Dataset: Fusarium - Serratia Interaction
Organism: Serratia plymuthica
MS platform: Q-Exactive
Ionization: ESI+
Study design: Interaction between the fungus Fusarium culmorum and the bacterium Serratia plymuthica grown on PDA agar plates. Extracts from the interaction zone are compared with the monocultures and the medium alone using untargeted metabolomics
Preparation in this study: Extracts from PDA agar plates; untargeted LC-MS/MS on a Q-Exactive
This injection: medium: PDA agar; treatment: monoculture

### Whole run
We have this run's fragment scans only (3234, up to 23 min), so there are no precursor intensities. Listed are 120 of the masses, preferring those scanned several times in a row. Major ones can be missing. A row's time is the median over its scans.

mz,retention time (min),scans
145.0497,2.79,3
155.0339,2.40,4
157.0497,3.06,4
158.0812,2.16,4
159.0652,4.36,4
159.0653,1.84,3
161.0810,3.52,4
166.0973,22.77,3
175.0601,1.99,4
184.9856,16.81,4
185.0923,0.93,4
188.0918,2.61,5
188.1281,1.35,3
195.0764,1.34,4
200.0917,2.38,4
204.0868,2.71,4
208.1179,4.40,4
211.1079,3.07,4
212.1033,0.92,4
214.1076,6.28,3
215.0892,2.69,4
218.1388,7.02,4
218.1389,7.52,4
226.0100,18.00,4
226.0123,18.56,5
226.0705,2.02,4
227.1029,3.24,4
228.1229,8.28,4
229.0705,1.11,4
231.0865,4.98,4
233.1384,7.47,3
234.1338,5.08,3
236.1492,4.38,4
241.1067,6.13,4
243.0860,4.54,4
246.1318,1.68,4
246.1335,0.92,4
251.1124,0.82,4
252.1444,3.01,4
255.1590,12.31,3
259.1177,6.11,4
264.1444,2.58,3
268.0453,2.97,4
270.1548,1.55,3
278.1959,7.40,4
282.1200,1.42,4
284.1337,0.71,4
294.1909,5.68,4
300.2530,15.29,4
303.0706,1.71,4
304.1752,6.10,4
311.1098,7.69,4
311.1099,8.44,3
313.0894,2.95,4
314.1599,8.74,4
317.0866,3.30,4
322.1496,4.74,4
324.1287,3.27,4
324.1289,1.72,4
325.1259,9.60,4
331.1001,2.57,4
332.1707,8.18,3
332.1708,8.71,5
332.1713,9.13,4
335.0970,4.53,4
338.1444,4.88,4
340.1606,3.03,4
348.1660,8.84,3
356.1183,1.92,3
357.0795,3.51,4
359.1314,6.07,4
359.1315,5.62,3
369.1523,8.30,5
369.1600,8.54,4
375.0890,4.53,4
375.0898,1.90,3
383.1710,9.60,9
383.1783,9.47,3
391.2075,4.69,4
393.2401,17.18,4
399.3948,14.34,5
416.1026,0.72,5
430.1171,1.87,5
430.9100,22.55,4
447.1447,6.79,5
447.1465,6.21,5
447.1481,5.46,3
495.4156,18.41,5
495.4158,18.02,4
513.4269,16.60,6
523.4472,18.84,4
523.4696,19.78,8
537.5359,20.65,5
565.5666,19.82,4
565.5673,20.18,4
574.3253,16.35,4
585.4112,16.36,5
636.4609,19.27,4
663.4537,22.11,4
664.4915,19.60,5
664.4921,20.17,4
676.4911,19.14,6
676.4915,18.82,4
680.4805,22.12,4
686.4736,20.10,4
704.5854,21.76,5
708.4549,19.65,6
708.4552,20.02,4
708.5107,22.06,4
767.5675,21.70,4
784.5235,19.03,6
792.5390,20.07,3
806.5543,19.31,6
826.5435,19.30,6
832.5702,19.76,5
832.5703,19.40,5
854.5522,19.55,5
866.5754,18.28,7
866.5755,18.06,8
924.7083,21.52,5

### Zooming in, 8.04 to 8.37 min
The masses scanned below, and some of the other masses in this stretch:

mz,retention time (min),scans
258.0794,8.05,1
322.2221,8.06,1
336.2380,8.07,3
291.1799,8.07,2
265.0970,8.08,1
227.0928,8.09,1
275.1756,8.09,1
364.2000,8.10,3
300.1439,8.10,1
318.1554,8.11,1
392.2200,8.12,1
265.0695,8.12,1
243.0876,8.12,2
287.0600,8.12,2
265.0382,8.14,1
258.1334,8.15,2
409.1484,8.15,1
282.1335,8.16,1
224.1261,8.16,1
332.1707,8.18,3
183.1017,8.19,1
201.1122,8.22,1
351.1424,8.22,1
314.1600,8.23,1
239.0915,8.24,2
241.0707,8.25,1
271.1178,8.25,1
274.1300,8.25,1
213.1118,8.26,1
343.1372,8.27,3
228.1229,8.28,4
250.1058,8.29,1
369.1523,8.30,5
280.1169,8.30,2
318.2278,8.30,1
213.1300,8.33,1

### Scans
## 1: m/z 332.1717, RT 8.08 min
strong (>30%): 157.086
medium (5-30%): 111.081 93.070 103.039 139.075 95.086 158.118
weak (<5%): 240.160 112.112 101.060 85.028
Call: Composition C15H26NO7+; not identified further.
Peak formulas, by exact mass: 240.160: C13H22NO3+ (loss of C2H4O4); 158.118: C8H16NO2+; 157.086: C8H13O3+; 139.075: C8H11O2+; 111.081: C7H11O+; 103.039: C4H7O3+; 95.086: C7H11+; 93.070: C7H9+

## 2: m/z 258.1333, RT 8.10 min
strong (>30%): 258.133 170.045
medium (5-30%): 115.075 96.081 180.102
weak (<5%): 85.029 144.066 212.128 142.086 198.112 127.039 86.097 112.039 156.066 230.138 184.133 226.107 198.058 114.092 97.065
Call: Composition C12H20NO5+; not identified further.
Peak formulas, by exact mass: 258.133: C12H20NO5+ (precursor); 230.138: C11H20NO4+ (loss of CO); 226.107: C11H16NO4+ (loss of CH4O); 212.128: C11H18NO3+ (loss of CH2O2); 198.112: C10H16NO3+ (loss of C2H4O2); 184.133: C10H18NO2+ (loss of C2H2O3); 180.102: C10H14NO2+ (loss of C2H6O3); 170.045: C7H8NO4+ (loss of C5H12O); 156.066: C7H10NO3+; 144.066: C6H10NO3+; 142.086: C7H12NO2+; 127.039: C6H7O3+; 115.075: C6H11O2+; 112.039: C5H6NO2+; 96.081: C6H10N+; 86.097: C5H12N+; 85.029: C4H5O2+

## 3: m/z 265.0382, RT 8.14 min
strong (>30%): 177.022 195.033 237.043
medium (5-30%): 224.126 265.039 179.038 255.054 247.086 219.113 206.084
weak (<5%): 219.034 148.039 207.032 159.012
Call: Losses from the precursor: CO to 237.043. Ranked ion formulas (unconfirmed): C9H13O7S+ 0.28; C10H9N4O3S+ 0.09. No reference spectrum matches.

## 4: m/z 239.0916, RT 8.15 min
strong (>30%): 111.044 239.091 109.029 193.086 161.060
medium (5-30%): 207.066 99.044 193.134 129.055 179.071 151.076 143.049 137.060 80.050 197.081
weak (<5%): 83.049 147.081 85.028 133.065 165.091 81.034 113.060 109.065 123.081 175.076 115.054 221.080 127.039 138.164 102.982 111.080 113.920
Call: C12H15O5+; most likely C12H14O5 as [M+H]+. No structure assigned.
Peak formulas, by exact mass: 239.091: C12H15O5+ (precursor); 207.066: C11H11O4+ (loss of CH4O); 197.081: C10H13O4+ (loss of C2H2O); 193.086: C11H13O3+ (loss of CH2O2); 179.071: C10H11O3+ (loss of C2H4O2); 165.091: C10H13O2+ (loss of C2H2O3); 161.060: C10H9O2+ (loss of C2H6O3); 151.076: C9H11O2+ (loss of C3H4O3); 147.081: C10H11O+ (loss of C2H4O4); 143.049: C10H7O+; 137.060: C8H9O2+; 133.065: C9H9O+; 129.055: C6H9O3+; 113.060: C6H9O2+; 111.044: C6H7O2+; 109.065: C7H9O+; 109.029: C6H5O2+; 99.044: C5H7O2+; 85.028: C4H5O2+; 83.049: C5H7O+; 81.034: C5H5O+
Structure candidates for C12H14O5 [M+H]+, most likely first: 4-(2,5-dimethyl-4-oxofuran-3-yl)oxy-2,5-dimethylfuran-3-one, CC1=C(OC2=C(C)OC(C)C2=O)C(=O)C(C)O1, p=0.17; CC1(OC2(C)CC=C(C=O)O2)CC=C(C=O)O1, p=0.06; something else, p=0.77

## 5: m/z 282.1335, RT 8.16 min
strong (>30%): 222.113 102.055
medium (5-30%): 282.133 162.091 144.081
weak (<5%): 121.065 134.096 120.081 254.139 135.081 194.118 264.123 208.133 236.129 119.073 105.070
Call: C14H20NO5+; most likely C14H19NO5 as [M+H]+. No structure assigned. Class: Carboxylic acids and derivatives.
Peak formulas, by exact mass: 282.133: C14H20NO5+ (precursor); 222.113: C12H16NO3+ (loss of C2H4O2); 162.091: C10H12NO+; 144.081: C10H10N+; 121.065: C8H9O+; 102.055: C4H8NO2+
Structure candidates for C14H19NO5 [M+H]+, most likely first: COC(=O)C(CO)NC(Cc1ccccc1)C(=O)OC (in silico), p=0.14; something else, p=0.86

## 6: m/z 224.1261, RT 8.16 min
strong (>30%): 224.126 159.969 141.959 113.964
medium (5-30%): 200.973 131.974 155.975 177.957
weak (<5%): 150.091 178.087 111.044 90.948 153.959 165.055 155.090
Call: Reads as inorganic or metal-containing ion.

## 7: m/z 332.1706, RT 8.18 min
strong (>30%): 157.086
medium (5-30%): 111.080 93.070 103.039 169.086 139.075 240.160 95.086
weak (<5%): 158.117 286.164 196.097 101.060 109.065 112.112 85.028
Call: Composition C15H26NO7+; not identified further.
Peak formulas, by exact mass: 286.164: C14H24NO5+ (loss of CH2O2); 240.160: C13H22NO3+ (loss of C2H4O4); 196.097: C10H14NO3+; 169.086: C9H13O3+; 158.117: C8H16NO2+; 157.086: C8H13O3+; 139.075: C8H11O2+; 111.080: C7H11O+; 103.039: C4H7O3+; 95.086: C7H11+; 93.070: C7H9+

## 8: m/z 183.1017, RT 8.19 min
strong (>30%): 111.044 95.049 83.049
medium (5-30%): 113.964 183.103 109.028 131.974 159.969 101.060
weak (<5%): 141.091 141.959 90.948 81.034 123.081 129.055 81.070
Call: Composition C10H15O3+; not identified further.
Peak formulas, by exact mass: 183.103: C10H15O3+ (precursor); 141.091: C8H13O2+ (loss of C2H2O); 111.044: C6H7O2+ (loss of C4H8O); 109.028: C6H5O2+ (loss of C4H10O); 101.060: C5H9O2+ (loss of C5H6O); 95.049: C6H7O+ (loss of C4H8O2); 83.049: C5H7O+

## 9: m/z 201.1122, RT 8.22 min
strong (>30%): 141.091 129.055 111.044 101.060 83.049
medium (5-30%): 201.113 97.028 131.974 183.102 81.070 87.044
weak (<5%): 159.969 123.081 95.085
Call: Composition C10H17O4+; not identified further.
Peak formulas, by exact mass: 201.113: C10H17O4+ (precursor); 183.102: C10H15O3+ (loss of H2O); 141.091: C8H13O2+ (loss of C2H4O2); 129.055: C6H9O3+ (loss of C4H8O); 111.044: C6H7O2+ (loss of C4H10O2); 101.060: C5H9O2+; 97.028: C5H5O2+; 87.044: C4H7O2+; 83.049: C5H7O+; 81.070: C6H9+

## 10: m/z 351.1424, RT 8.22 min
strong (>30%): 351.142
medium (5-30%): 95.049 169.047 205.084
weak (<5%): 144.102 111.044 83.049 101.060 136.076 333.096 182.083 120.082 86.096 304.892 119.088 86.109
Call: C16H24NaO7+; most likely C16H24O7 as [M+Na]+. No structure assigned.
Peak formulas, by exact mass: 351.142: C16H24NaO7+ (precursor); 205.084: C10H14NaO3+; 169.047: C6H10NaO4+; 111.044: C6H7O2+; 101.060: C5H9O2+; 95.049: C6H7O+; 83.049: C5H7O+

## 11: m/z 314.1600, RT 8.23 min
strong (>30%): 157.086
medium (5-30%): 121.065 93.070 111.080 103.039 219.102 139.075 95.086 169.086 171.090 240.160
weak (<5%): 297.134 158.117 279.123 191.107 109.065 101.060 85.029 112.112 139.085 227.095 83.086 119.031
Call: Composition C15H24NO6+; not identified further.
Peak formulas, by exact mass: 297.134: C15H21O6+ (loss of NH3); 279.123: C15H19O5+ (loss of H2O + NH3); 240.160: C13H22NO3+ (loss of C2H2O3); 219.102: C13H15O3+; 191.107: C12H15O2+; 169.086: C9H13O3+; 158.117: C8H16NO2+; 157.086: C8H13O3+; 139.075: C8H11O2+; 121.065: C8H9O+; 111.080: C7H11O+; 109.065: C7H9O+; 103.039: C4H7O3+; 95.086: C7H11+; 93.070: C7H9+

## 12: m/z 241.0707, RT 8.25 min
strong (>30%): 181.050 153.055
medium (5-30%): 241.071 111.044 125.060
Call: C11H13O6+; most likely C11H12O6 as [M+H]+. No structure assigned.
Peak formulas, by exact mass: 241.071: C11H13O6+ (precursor); 181.050: C9H9O4+ (loss of C2H4O2); 153.055: C8H9O3+ (loss of C3H4O3); 125.060: C7H9O2+; 111.044: C6H7O2+

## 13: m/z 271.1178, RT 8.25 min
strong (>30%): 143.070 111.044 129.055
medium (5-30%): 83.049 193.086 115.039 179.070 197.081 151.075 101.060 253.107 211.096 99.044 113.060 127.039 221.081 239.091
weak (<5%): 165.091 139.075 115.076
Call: Ion formula probably C13H19O6+.
Peak formulas, by exact mass: 253.107: C13H17O5+ (loss of H2O); 239.091: C12H15O5+ (loss of CH4O); 221.081: C12H13O4+; 211.096: C11H15O4+ (loss of C2H4O2); 197.081: C10H13O4+ (loss of C3H6O2); 193.086: C11H13O3+ (loss of C2H6O3); 179.070: C10H11O3+ (loss of C3H8O3); 165.091: C10H13O2+; 151.075: C9H11O2+; 143.070: C7H11O3+; 129.055: C6H9O3+; 127.039: C6H7O3+; 115.039: C5H7O3+; 113.060: C6H9O2+; 111.044: C6H7O2+; 101.060: C5H9O2+; 99.044: C5H7O2+; 83.049: C5H7O+

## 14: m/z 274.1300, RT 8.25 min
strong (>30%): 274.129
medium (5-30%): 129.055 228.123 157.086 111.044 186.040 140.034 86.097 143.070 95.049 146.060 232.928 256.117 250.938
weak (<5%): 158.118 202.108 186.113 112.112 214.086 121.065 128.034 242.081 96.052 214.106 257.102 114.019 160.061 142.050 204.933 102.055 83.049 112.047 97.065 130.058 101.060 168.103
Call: Ion formula probably C12H20NO6+.
Peak formulas, by exact mass: 274.129: C12H20NO6+ (precursor); 257.102: C12H17O6+ (loss of NH3); 256.117: C12H18NO5+ (loss of H2O); 228.123: C11H18NO4+ (loss of CH2O2); 202.108: C9H16NO4+ (loss of C3H4O2); 186.113: C9H16NO3+ (loss of C3H4O3); 186.040: C7H8NO5+ (loss of C5H12O); 168.103: C9H14NO2+; 160.061: C6H10NO4+; 158.118: C8H16NO2+; 157.086: C8H13O3+; 146.060: C9H8NO+; 143.070: C7H11O3+; 142.050: C6H8NO3+; 140.034: C6H6NO3+; 129.055: C6H9O3+; 128.034: C5H6NO3+; 121.065: C8H9O+; 114.019: C4H4NO3+; 112.112: C7H14N+; 111.044: C6H7O2+; 102.055: C4H8NO2+; 101.060: C5H9O2+; 97.065: C6H9O+; 95.049: C6H7O+; 86.097: C5H12N+; 83.049: C5H7O+

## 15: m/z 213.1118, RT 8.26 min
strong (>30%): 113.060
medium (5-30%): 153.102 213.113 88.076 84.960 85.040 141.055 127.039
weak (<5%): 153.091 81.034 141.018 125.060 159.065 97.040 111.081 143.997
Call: Ion formula probably C11H17O4+.
Peak formulas, by exact mass: 213.113: C11H17O4+ (precursor); 153.091: C9H13O2+ (loss of C2H4O2); 141.055: C7H9O3+ (loss of C4H8O); 127.039: C6H7O3+ (loss of C5H10O); 113.060: C6H9O2+

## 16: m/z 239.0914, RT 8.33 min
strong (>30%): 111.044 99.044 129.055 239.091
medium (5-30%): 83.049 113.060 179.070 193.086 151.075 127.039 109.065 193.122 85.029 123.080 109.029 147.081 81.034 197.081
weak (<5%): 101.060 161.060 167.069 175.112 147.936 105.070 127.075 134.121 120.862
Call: C12H15O5+; most likely C12H14O5 as [M+H]+. No structure assigned.
Peak formulas, by exact mass: 239.091: C12H15O5+ (precursor); 197.081: C10H13O4+ (loss of C2H2O); 193.086: C11H13O3+ (loss of CH2O2); 179.070: C10H11O3+ (loss of C2H4O2); 161.060: C10H9O2+ (loss of C2H6O3); 151.075: C9H11O2+ (loss of C3H4O3); 147.081: C10H11O+ (loss of C2H4O4); 129.055: C6H9O3+; 127.039: C6H7O3+; 123.080: C8H11O+; 113.060: C6H9O2+; 111.044: C6H7O2+; 109.065: C7H9O+; 109.029: C6H5O2+; 105.070: C8H9+; 101.060: C5H9O2+; 99.044: C5H7O2+; 85.029: C4H5O2+; 83.049: C5H7O+; 81.034: C5H5O+
Structure candidates for C12H14O5 [M+H]+, most likely first: 4-(2,5-dimethyl-4-oxofuran-3-yl)oxy-2,5-dimethylfuran-3-one, CC1=C(OC2=C(C)OC(C)C2=O)C(=O)C(C)O1, p=0.17; CC1(OC2(C)CC=C(C=O)O2)CC=C(C=O)O1, p=0.06; something else, p=0.77

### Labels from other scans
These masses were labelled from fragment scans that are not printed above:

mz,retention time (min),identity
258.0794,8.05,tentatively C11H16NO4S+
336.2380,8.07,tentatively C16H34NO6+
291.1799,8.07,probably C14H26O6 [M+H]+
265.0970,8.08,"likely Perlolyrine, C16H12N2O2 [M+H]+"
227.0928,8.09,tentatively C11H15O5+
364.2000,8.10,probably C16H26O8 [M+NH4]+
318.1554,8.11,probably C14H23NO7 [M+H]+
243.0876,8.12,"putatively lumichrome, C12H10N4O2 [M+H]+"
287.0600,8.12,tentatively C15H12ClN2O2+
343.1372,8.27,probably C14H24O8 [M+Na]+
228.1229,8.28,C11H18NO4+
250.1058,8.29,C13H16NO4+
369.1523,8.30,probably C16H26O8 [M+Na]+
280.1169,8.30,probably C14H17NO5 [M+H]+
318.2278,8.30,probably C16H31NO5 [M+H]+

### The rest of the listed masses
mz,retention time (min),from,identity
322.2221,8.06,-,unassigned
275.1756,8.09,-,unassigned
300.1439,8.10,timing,probably [M+H-H2O]+ of the molecule that gives 318.1554 (C14H23NO7)
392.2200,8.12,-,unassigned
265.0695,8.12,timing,probably [M+Na]+ of the molecule that gives 243.0876 (putatively lumichrome)
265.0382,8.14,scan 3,unassigned
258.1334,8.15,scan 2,C12H20NO5+
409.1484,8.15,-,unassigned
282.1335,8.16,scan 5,probably C14H19NO5 [M+H]+
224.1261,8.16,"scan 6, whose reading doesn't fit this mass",unassigned
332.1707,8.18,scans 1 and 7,C15H26NO7+
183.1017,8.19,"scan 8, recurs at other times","C10H15O3+ (perhaps background, or a peak's tail)"
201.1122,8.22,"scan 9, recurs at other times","C10H17O4+ (perhaps background, or a peak's tail)"
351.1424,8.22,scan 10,probably C16H24O7 [M+Na]+
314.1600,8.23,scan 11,C15H24NO6+
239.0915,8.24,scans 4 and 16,probably C12H14O5 [M+H]+
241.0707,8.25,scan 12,probably C11H12O6 [M+H]+
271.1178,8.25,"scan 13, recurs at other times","tentatively C13H19O6+ (perhaps background, or a peak's tail)"
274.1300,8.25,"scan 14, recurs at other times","tentatively C12H20NO6+ (perhaps background, or a peak's tail)"
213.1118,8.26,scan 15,tentatively C11H17O4+
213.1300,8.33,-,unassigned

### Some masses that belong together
- At 8.11 min, 2 masses probably come from one molecule, C14H23NO7: 318.1554 [M+H]+ and 300.1439 [M+H-H2O]+.
- At 8.12 min, 2 masses probably come from one molecule, putatively lumichrome (C12H10N4O2): 243.0876 [M+H]+ and 265.0695 [M+Na]+.